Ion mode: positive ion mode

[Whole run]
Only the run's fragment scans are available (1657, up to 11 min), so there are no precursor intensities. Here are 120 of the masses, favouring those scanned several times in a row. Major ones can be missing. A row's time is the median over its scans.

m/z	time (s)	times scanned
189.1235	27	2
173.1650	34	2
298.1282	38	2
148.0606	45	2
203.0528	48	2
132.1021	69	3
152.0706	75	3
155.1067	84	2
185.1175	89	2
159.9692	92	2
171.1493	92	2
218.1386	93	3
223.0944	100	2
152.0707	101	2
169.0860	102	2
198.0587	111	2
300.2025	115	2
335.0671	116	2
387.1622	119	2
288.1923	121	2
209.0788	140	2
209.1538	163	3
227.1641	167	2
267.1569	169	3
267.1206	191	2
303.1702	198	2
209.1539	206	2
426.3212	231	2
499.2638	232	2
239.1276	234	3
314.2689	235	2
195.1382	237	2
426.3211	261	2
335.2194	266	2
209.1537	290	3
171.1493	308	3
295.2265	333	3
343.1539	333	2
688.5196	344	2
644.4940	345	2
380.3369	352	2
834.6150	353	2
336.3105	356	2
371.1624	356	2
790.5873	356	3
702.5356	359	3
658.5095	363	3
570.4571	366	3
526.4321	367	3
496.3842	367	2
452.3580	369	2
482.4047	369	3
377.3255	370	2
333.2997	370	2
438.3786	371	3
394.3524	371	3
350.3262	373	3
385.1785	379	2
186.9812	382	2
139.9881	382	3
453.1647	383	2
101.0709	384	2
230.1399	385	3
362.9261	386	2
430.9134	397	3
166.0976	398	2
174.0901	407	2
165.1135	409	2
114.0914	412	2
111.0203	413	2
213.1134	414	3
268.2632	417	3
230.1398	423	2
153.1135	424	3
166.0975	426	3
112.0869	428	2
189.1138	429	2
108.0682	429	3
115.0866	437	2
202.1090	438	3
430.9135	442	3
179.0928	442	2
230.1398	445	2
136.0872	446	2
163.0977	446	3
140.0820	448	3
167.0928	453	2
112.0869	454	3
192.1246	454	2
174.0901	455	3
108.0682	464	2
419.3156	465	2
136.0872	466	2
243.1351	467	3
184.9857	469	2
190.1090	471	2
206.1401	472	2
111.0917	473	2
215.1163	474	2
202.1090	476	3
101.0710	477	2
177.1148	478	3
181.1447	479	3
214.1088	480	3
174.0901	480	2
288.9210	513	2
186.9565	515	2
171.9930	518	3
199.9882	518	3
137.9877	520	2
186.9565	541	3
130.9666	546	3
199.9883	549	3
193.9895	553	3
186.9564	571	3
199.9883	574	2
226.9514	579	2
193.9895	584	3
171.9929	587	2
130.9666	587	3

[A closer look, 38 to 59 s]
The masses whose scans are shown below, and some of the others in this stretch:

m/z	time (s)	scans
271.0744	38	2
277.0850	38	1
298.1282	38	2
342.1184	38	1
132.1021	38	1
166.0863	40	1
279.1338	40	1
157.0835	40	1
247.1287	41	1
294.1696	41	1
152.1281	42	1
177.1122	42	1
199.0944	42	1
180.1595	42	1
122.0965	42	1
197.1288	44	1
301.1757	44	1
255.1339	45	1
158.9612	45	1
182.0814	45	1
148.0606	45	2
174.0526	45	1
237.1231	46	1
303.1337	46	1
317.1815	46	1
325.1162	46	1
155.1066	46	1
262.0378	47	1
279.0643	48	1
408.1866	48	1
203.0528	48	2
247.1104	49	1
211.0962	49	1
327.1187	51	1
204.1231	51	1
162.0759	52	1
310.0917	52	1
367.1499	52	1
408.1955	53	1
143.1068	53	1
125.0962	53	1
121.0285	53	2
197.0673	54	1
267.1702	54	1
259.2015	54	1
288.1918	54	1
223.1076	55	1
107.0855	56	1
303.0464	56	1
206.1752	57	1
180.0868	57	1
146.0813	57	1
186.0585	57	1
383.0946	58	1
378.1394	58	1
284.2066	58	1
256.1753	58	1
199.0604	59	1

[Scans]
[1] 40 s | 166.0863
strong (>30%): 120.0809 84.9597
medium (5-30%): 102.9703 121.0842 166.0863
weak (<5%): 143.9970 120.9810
[M+H]+ of C9H11NO2, probably Phenylalanine, NC(Cc1ccccc1)C(=O)O. Some main peaks are unassigned, so the spectrum may be mixed.

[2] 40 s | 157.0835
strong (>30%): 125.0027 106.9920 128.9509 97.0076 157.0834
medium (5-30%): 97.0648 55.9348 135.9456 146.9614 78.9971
Tentative composition C6H14NaO3+. This scan alone may not settle the call. Some main peaks are unassigned, so the spectrum may be mixed.

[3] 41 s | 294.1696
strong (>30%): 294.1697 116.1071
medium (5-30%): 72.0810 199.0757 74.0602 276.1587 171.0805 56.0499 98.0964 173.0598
The ion is C16H24NO4+.
Peaks:
56.0499: C3H6N+
72.0810: C4H10N+
74.0602: C3H8NO+
98.0964: C6H12N+
116.1071: C6H14NO+
199.0757: C13H11O2+
276.1587: C16H22NO3+ (loss of H2O)
294.1697: C16H24NO4+ (precursor)

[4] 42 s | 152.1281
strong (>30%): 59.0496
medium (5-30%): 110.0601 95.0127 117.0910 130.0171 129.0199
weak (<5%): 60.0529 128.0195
C6H18NO3+; most likely C6H14O3 as [M+NH4]+. No structure assigned. Likely class: Organooxygen compounds.
Candidates for C6H14O3 [M+NH4]+, with the chance of each:
poly(propylene glycol) macromolecule, CC(O)COC(C)CO 0.12
1,1'-oxydi-2-propanol, CC(O)COCC(C)O 0.07
none of these 0.81
Peaks:
59.0496: C3H7O+
117.0910: C6H13O2+ (loss of H2O + NH3)

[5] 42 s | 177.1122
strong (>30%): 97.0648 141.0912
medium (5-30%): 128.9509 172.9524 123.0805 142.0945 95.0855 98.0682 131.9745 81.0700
C8H17O4+; most likely C8H16O4 as [M+H]+. No structure assigned.
Candidates for C8H16O4 [M+H]+, with the chance of each:
CC(O)C1(O)CCC(O)OC1C (in silico) 0.18
2,3-Dihydropyrenophorolic acid, CC(O)CCC(O)CCC(=O)O 0.04
none of these 0.78
Peaks:
81.0700: C6H9+
95.0855: C7H11+
97.0648: C6H9O+
123.0805: C8H11O+ (loss of 3 H2O)
141.0912: C8H13O2+ (loss of 2 H2O)

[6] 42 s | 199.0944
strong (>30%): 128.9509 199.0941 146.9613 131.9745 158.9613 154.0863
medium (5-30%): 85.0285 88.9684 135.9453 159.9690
Elutes with scan 5, and the two masses fit one molecule, C8H16O4, as [M+H]+ there and [M+Na]+ here. Without that clue: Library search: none. No formula scored well. Small ions: 154.0863 C8H12NO2+.

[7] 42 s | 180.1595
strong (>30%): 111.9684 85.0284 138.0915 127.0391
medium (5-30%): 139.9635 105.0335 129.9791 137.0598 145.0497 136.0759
Reads as inorganic or metal-containing ion. This scan alone may not settle the call.

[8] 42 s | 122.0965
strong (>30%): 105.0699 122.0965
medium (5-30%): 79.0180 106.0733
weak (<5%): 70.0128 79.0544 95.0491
The ion is C8H12N+. Likely class: Benzene and substituted derivatives.
Peaks:
79.0544: C6H7+ (loss of C2H5N)
105.0699: C8H9+ (loss of NH3)
122.0965: C8H12N+ (precursor)

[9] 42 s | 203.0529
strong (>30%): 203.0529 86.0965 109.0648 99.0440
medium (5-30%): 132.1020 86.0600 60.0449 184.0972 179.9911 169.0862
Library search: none. No formula scored well. Small ions: 60.0449 C2H6NO+.

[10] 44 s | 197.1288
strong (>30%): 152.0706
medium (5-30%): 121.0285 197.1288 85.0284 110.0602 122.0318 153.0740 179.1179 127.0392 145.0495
The ion is C10H17N2O2+.
Candidates for C10H13NO2 [M+NH4]+, with the chance of each:
phenacetin, CCOc1ccc(NC(C)=O)cc1 0.20
none of these 0.80
Peaks:
85.0284: C4H5O2+
110.0602: C6H8NO+ (loss of C4H9NO)
152.0706: C8H10NO2+ (loss of C2H7N)
179.1179: C10H15N2O+ (loss of H2O)
197.1288: C10H17N2O2+ (precursor)

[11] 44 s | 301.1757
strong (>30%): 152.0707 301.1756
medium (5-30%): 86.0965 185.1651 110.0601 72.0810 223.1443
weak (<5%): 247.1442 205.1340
Tentative composition C14H25N2O5+.
Peaks:
72.0810: C4H10N+
86.0965: C5H12N+
110.0601: C6H8NO+
152.0707: C8H10NO2+
185.1651: C10H21N2O+
205.1340: C12H17N2O+
223.1443: C12H19N2O2+ (loss of C2H6O3)
247.1442: C14H19N2O2+ (loss of 3 H2O)
301.1756: C14H25N2O5+ (precursor)

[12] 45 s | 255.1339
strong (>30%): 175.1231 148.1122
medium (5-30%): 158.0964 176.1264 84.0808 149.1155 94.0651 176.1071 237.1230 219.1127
Tentatively pyrraline, NC(CCCCn1c(C=O)ccc1CO)C(=O)O (C12H18N2O4, [M+H]+). Likely class: Carboxylic acids and derivatives.
Candidates for C12H18N2O4 [M+H]+, with the chance of each:
pyrraline, NC(CCCCn1c(C=O)ccc1CO)C(=O)O 0.69
NC(CCCCc1cc(CO)[nH]c1C=O)C(=O)O 0.04
none of these 0.27
Peaks:
84.0808: C5H10N+
94.0651: C6H8N+
148.1122: C10H14N+
158.0964: C11H12N+
175.1231: C11H15N2+ (loss of CH4O4)
176.1071: C11H14NO+ (loss of CH5NO3)
219.1127: C12H15N2O2+ (loss of 2 H2O)
237.1230: C12H17N2O3+ (loss of H2O)

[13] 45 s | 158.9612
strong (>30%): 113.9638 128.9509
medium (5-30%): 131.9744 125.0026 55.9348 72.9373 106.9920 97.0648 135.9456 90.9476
Reads as inorganic or metal-containing ion.

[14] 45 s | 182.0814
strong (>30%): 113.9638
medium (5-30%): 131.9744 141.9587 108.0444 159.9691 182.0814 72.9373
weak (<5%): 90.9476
C9H12NO3+; most likely C9H11NO3 as [M+H]+. No structure assigned. Some main peaks are unassigned, so the spectrum may be mixed.

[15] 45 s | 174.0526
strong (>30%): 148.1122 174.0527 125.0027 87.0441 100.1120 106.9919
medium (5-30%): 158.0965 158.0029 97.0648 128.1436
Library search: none. No formula scored well. Small ions: 97.0648 C6H9O+.

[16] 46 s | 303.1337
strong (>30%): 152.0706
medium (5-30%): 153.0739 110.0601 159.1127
[2M+H]+ of C8H9NO2, probably Acetaminophen, CC(=O)Nc1ccc(O)cc1. Another ion of the same compound would help confirm this.
Peaks:
110.0601: C6H8NO+ (*Nc1ccc(O)cc1)
152.0706: C8H10NO2+

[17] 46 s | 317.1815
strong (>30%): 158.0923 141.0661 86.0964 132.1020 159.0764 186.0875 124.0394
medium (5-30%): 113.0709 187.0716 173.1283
C13H25N4O5+; most likely C13H24N4O5 as [M+H]+. No structure assigned. Likely class: Polypeptides.
Candidates for C13H24N4O5 [M+H]+, with the chance of each:
Asn-Ala-Ile, CCC(C)C(NC(=O)C(C)NC(=O)C(N)CC(N)=O)C(=O)O 0.11
Asn-Ala-Leu, CC(C)CC(NC(=O)C(C)NC(=O)C(N)CC(N)=O)C(=O)O 0.11
none of these 0.78
Peaks:
86.0964: C5H12N+
113.0709: C5H9N2O+
124.0394: C6H6NO2+
132.1020: C6H14NO2+
141.0661: C6H9N2O2+
158.0923: C6H12N3O2+
159.0764: C6H11N2O3+
173.1283: C8H17N2O2+
186.0875: C7H12N3O3+
187.0716: C7H11N2O4+

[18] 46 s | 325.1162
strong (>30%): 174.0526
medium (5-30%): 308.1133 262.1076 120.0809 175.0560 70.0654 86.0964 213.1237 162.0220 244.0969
Comes out with scan 16, and the two masses fit one molecule, C8H9NO2, as [2M+H]+ there and [2M+Na]+ here. From this scan alone: Tentative composition C13H22KN2O5+. Another ion of the same compound would help confirm this.
Peaks:
70.0654: C4H8N+
86.0964: C5H12N+
120.0809: C8H10N+
174.0526: C5H13KNO3+
213.1237: C10H17N2O3+
262.1076: C12H19KN2O2+•
308.1133: C13H21KN2O4+•

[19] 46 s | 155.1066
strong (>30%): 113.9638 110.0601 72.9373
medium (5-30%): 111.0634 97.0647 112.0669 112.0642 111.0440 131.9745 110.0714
The ion is C9H15O2+. This scan alone may not settle the call. Some main peaks are unassigned, so the spectrum may be mixed.

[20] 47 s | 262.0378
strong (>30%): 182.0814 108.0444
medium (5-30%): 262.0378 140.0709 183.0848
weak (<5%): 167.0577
C9H12NO6S+; most likely C9H11NO6S as [M+H]+. No structure assigned.
Candidates for C9H11NO6S [M+H]+, with the chance of each:
(4-acetamido-2-methoxyphenyl) hydrogen sulfate, COc1cc(NC(C)=O)ccc1OS(=O)(=O)O 0.44
COc1ccc(NC(C)=O)cc1OS(=O)(=O)O (in silico) 0.08
none of these 0.48
Peaks:
108.0444: C6H6NO+
140.0709: C7H10NO2+
182.0814: C9H12NO3+ (loss of SO3)
262.0378: C9H12NO6S+ (precursor)

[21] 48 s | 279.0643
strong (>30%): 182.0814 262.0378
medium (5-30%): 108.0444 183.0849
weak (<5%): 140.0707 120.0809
Elutes with scan 20, and together they fit one molecule, C9H11NO6S, as [M+H]+ there and [M+NH4]+ here. The ion is then C9H15N2O6S+.
Candidates for C9H11NO6S [M+NH4]+, with the chance of each:
(4-acetamido-2-methoxyphenyl) hydrogen sulfate, COc1cc(NC(C)=O)ccc1OS(=O)(=O)O 0.21
COc1ccc(NC(C)=O)cc1OS(=O)(=O)O (in silico) 0.09
2-methoxyacetaminophen sulfate, COc1cc(OS(=O)(=O)O)ccc1NC(C)=O 0.04
none of these 0.66
Peaks:
108.0444: C6H6NO+
120.0809: C8H10N+
140.0707: C7H10NO2+
182.0814: C9H12NO3+ (loss of H3NO3S)
262.0378: C9H12NO6S+ (loss of NH3)

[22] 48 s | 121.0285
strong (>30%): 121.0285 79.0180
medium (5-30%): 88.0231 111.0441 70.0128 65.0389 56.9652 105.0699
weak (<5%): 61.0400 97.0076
Tentative composition C7H5O2+.

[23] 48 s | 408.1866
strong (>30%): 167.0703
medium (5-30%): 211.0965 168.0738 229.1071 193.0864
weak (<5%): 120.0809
Tentatively COc1cc(CC(O)CO)cc(OC)c1OC1OC(CO)C(O)C(O)C1O or a related isomer (C17H26O10, [M+NH4]+).
Peaks:
167.0703: C9H11O3+
193.0864: C11H13O3+
211.0965: C11H15O4+
229.1071: C11H17O5+

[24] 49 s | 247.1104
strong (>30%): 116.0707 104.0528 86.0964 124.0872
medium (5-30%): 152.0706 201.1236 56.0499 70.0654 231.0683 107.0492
[M+H]+ of C10H18N2O3S; probably Methionylproline, CSCCC(N)C(=O)N1CCCC1C(=O)O or a near isomer. Likely class: Carboxylic acids and derivatives. This scan alone may not settle the call.
Peaks:
56.0499: C3H6N+
70.0654: C4H8N+
86.0964: C5H12N+
104.0528: C4H10NS+
107.0492: C7H7O+
116.0707: C5H10NO2+
152.0706: C8H10NO2+
201.1236: C9H17N2O3+ (loss of CH2S)

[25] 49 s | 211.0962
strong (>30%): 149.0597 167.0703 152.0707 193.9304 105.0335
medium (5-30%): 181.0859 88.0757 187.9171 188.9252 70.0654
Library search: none. No formula scored well. Mass differences fit CH2O to 181.0859. Small ions: 152.0707 C8H10NO2+, 88.0757 C4H10NO+, 70.0654 C4H8N+. Possible markers: 70.0654 (proline immonium).

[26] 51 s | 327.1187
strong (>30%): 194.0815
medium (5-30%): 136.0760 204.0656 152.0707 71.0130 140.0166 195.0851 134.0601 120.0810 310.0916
Tentative composition C14H19N2O7+.
Peaks:
71.0130: C3H3O2+
120.0810: C8H10N+
134.0601: C8H8NO+
136.0760: C8H10NO+
152.0707: C8H10NO2+
194.0815: C10H12NO3+
204.0656: C11H10NO3+
310.0916: C14H16NO7+ (loss of NH3)

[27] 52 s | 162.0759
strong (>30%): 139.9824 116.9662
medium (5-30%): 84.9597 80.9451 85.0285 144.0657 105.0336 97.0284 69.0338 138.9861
Tentative composition C6H12NO4+. Some main peaks are unassigned, so the spectrum may be mixed.

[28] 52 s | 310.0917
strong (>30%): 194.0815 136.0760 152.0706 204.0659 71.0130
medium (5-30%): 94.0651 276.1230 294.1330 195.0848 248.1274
Tentative composition C14H16NO7+.
Peaks:
71.0130: C3H3O2+
94.0651: C6H8N+
136.0760: C8H10NO+
152.0706: C8H10NO2+
194.0815: C10H12NO3+
204.0659: C11H10NO3+

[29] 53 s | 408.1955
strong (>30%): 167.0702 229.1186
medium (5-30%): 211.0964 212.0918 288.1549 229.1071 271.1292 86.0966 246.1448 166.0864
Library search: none. No formula scored well. Small ions: 166.0864 C9H12NO2+, 86.0966 C5H12N+.

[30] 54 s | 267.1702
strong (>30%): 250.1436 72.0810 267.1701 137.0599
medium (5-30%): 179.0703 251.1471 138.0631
[M+H]+ of C14H22N2O3, probably COc1cc(CCC(=O)NCCCCN)ccc1O. Likely class: Phenols.
Candidates for C14H22N2O3 [M+H]+, with the chance of each:
COc1cc(CCC(=O)NCCCCN)ccc1O 0.76
none of these 0.24
Peaks:
72.0810: C4H10N+ (*CCCCN)
137.0599: C8H9O2+ (*Cc1ccc(O)c(OC)c1)
179.0703: C10H11O3+ (*C(=O)CCc1ccc(O)c(OC)c1)
250.1436: C14H20NO3+ (loss of NH3)
267.1701: C14H23N2O3+ (precursor)

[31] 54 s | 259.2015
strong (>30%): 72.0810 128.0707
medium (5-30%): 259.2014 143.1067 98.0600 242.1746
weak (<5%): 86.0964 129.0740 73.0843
C13H27N2O3+; most likely C13H26N2O3 as [M+H]+. No structure assigned.
Candidates for C13H26N2O3 [M+H]+, with the chance of each:
NCCCCNC(=O)CCCCCCCC(=O)O (in silico) 0.15
none of these 0.85
Peaks:
72.0810: C4H10N+
86.0964: C5H12N+
98.0600: C5H8NO+
128.0707: C6H10NO2+
143.1067: C8H15O2+
242.1746: C13H24NO3+ (loss of NH3)
259.2014: C13H27N2O3+ (precursor)

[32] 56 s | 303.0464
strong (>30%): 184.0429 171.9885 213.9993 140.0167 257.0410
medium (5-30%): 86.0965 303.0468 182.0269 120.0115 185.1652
C11H15N2O4S2+; most likely C11H14N2O4S2 as [M+H]+. No structure assigned. Likely class: Carboxylic acids and derivatives.
Candidates for C11H14N2O4S2 [M+H]+, with the chance of each:
CC(=O)Nc1ccc(O)c(SSCC(N)C(=O)O)c1 (in silico) 0.19
CC(=O)Nc1ccc(O)cc1SSCC(N)C(=O)O (in silico) 0.03
none of these 0.78
Peaks:
86.0965: C5H12N+
120.0115: C3H6NO2S+
140.0167: C6H6NOS+
171.9885: C6H6NOS2+
182.0269: C8H8NO2S+
184.0429: C8H10NO2S+
213.9993: C8H8NO2S2+ (loss of C3H7NO2)
257.0410: C10H13N2O2S2+ (loss of CH2O2)
303.0468: C11H15N2O4S2+ (precursor)

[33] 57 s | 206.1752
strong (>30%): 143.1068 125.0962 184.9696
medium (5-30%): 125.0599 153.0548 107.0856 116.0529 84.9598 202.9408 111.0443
C10H24NO3+; most likely C10H20O3 as [M+NH4]+. No structure assigned.
Peaks:
107.0856: C8H11+
125.0962: C8H13O+
143.1068: C8H15O2+

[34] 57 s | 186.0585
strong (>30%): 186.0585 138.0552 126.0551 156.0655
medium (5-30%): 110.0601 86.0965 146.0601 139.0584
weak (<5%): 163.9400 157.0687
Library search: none. No formula scored well. Mass differences fit CH4S to 138.0552. Small ions: 138.0552 C7H8NO2+, 126.0551 C6H8NO2+, 110.0601 C6H8NO+.

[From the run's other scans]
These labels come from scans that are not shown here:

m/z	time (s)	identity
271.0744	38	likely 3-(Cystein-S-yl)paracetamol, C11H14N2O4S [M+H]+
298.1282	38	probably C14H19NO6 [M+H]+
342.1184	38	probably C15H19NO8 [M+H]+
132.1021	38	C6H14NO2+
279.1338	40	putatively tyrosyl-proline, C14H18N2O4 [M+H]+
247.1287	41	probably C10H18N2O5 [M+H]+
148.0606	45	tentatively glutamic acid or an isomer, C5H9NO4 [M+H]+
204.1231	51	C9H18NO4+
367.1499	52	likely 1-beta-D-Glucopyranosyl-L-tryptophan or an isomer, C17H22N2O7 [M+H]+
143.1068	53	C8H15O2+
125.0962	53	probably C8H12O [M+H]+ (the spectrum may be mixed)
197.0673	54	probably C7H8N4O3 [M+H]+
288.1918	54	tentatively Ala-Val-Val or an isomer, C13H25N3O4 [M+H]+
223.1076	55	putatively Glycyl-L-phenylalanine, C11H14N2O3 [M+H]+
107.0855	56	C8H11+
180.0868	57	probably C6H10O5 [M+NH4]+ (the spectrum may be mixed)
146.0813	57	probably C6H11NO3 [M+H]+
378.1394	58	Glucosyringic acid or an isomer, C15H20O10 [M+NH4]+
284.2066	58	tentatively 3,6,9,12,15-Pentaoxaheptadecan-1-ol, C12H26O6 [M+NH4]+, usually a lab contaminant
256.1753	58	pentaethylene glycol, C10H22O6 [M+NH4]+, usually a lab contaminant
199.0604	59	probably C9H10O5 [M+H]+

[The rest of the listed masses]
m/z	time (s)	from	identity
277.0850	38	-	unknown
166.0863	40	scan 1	likely Phenylalanine, C9H11NO2 [M+H]+ (the spectrum may be mixed)
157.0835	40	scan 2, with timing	probably [M+Na]+ of the molecule that gives 152.1281 (C6H14O3)
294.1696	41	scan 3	C16H24NO4+
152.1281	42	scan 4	probably C6H14O3 [M+NH4]+
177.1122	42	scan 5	probably C8H16O4 [M+H]+
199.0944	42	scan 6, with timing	probably [M+Na]+ of the molecule that gives 177.1122 (C8H16O4)
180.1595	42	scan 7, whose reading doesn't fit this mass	unknown
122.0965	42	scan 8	C8H12N+
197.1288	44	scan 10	C10H17N2O2+
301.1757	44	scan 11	tentatively C14H25N2O5+
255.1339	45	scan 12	tentatively pyrraline, C12H18N2O4 [M+H]+
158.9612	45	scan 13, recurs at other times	probably an inorganic or metal-containing ion (perhaps background, or a peak's tail)
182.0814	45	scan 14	probably C9H11NO3 [M+H]+ (the spectrum may be mixed)
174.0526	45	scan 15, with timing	probably [M+Na]+ of the molecule that gives 303.1337 (likely Acetaminophen)
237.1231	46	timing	probably [M+H-H2O]+ of the molecule that gives 255.1339 (tentatively pyrraline)
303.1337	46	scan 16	likely Acetaminophen, C8H9NO2 [2M+H]+
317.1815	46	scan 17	probably C13H24N4O5 [M+H]+
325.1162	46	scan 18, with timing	tentatively C13H22KN2O5+, though it may just be [2M+Na]+ of the molecule that gives 303.1337 (likely Acetaminophen)
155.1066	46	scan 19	probably C9H15O2+ (the spectrum may be mixed)
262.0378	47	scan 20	probably C9H11NO6S [M+H]+
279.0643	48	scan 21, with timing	probably [M+NH4]+ of the molecule that gives 262.0378 (C9H11NO6S)
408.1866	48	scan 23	tentatively COc1cc(CC(O)CO)cc(OC)c1OC1OC(CO)C(O)C(O)C1O or an isomer, C17H26O10 [M+NH4]+
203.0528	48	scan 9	unknown
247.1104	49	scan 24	likely Methionylproline or an isomer, C10H18N2O3S [M+H]+
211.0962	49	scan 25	unknown
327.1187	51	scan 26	tentatively C14H19N2O7+
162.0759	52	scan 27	tentatively C6H12NO4+ (the spectrum may be mixed)
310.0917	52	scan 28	tentatively C14H16NO7+
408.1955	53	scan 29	unknown
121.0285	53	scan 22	tentatively C7H5O2+
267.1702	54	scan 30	likely COc1cc(CCC(=O)NCCCCN)ccc1O, C14H22N2O3 [M+H]+
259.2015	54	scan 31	probably C13H26N2O3 [M+H]+
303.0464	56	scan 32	probably C11H14N2O4S2 [M+H]+
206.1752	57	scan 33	probably C10H20O3 [M+NH4]+
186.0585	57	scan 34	unknown
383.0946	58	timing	probably [M+Na]+ of the molecule that gives 378.1394 (Glucosyringic acid or an isomer)

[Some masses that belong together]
- At 42 s, 2 masses probably come from one molecule, C6H14O3: 152.1281 [M+NH4]+ and 157.0835 [M+Na]+.
- At 42 s, 2 masses probably come from one molecule, C8H16O4: 177.1122 [M+H]+ and 199.0944 [M+Na]+.
- At 45 s, 2 masses probably come from one molecule, tentatively pyrraline (C12H18N2O4): 255.1339 [M+H]+ and 237.1231 [M+H-H2O]+.
- At 46 s, 2 masses probably come from one molecule, likely Acetaminophen (C8H9NO2): 303.1337 [2M+H]+ and 174.0526 [M+Na]+.
- At 47 s, 2 masses probably come from one molecule, C9H11NO6S: 262.0378 [M+H]+ and 279.0643 [M+NH4]+.
- At 58 s, 2 masses probably come from one molecule, Glucosyringic acid or an isomer (C15H20O10): 378.1394 [M+NH4]+ and 383.0946 [M+Na]+.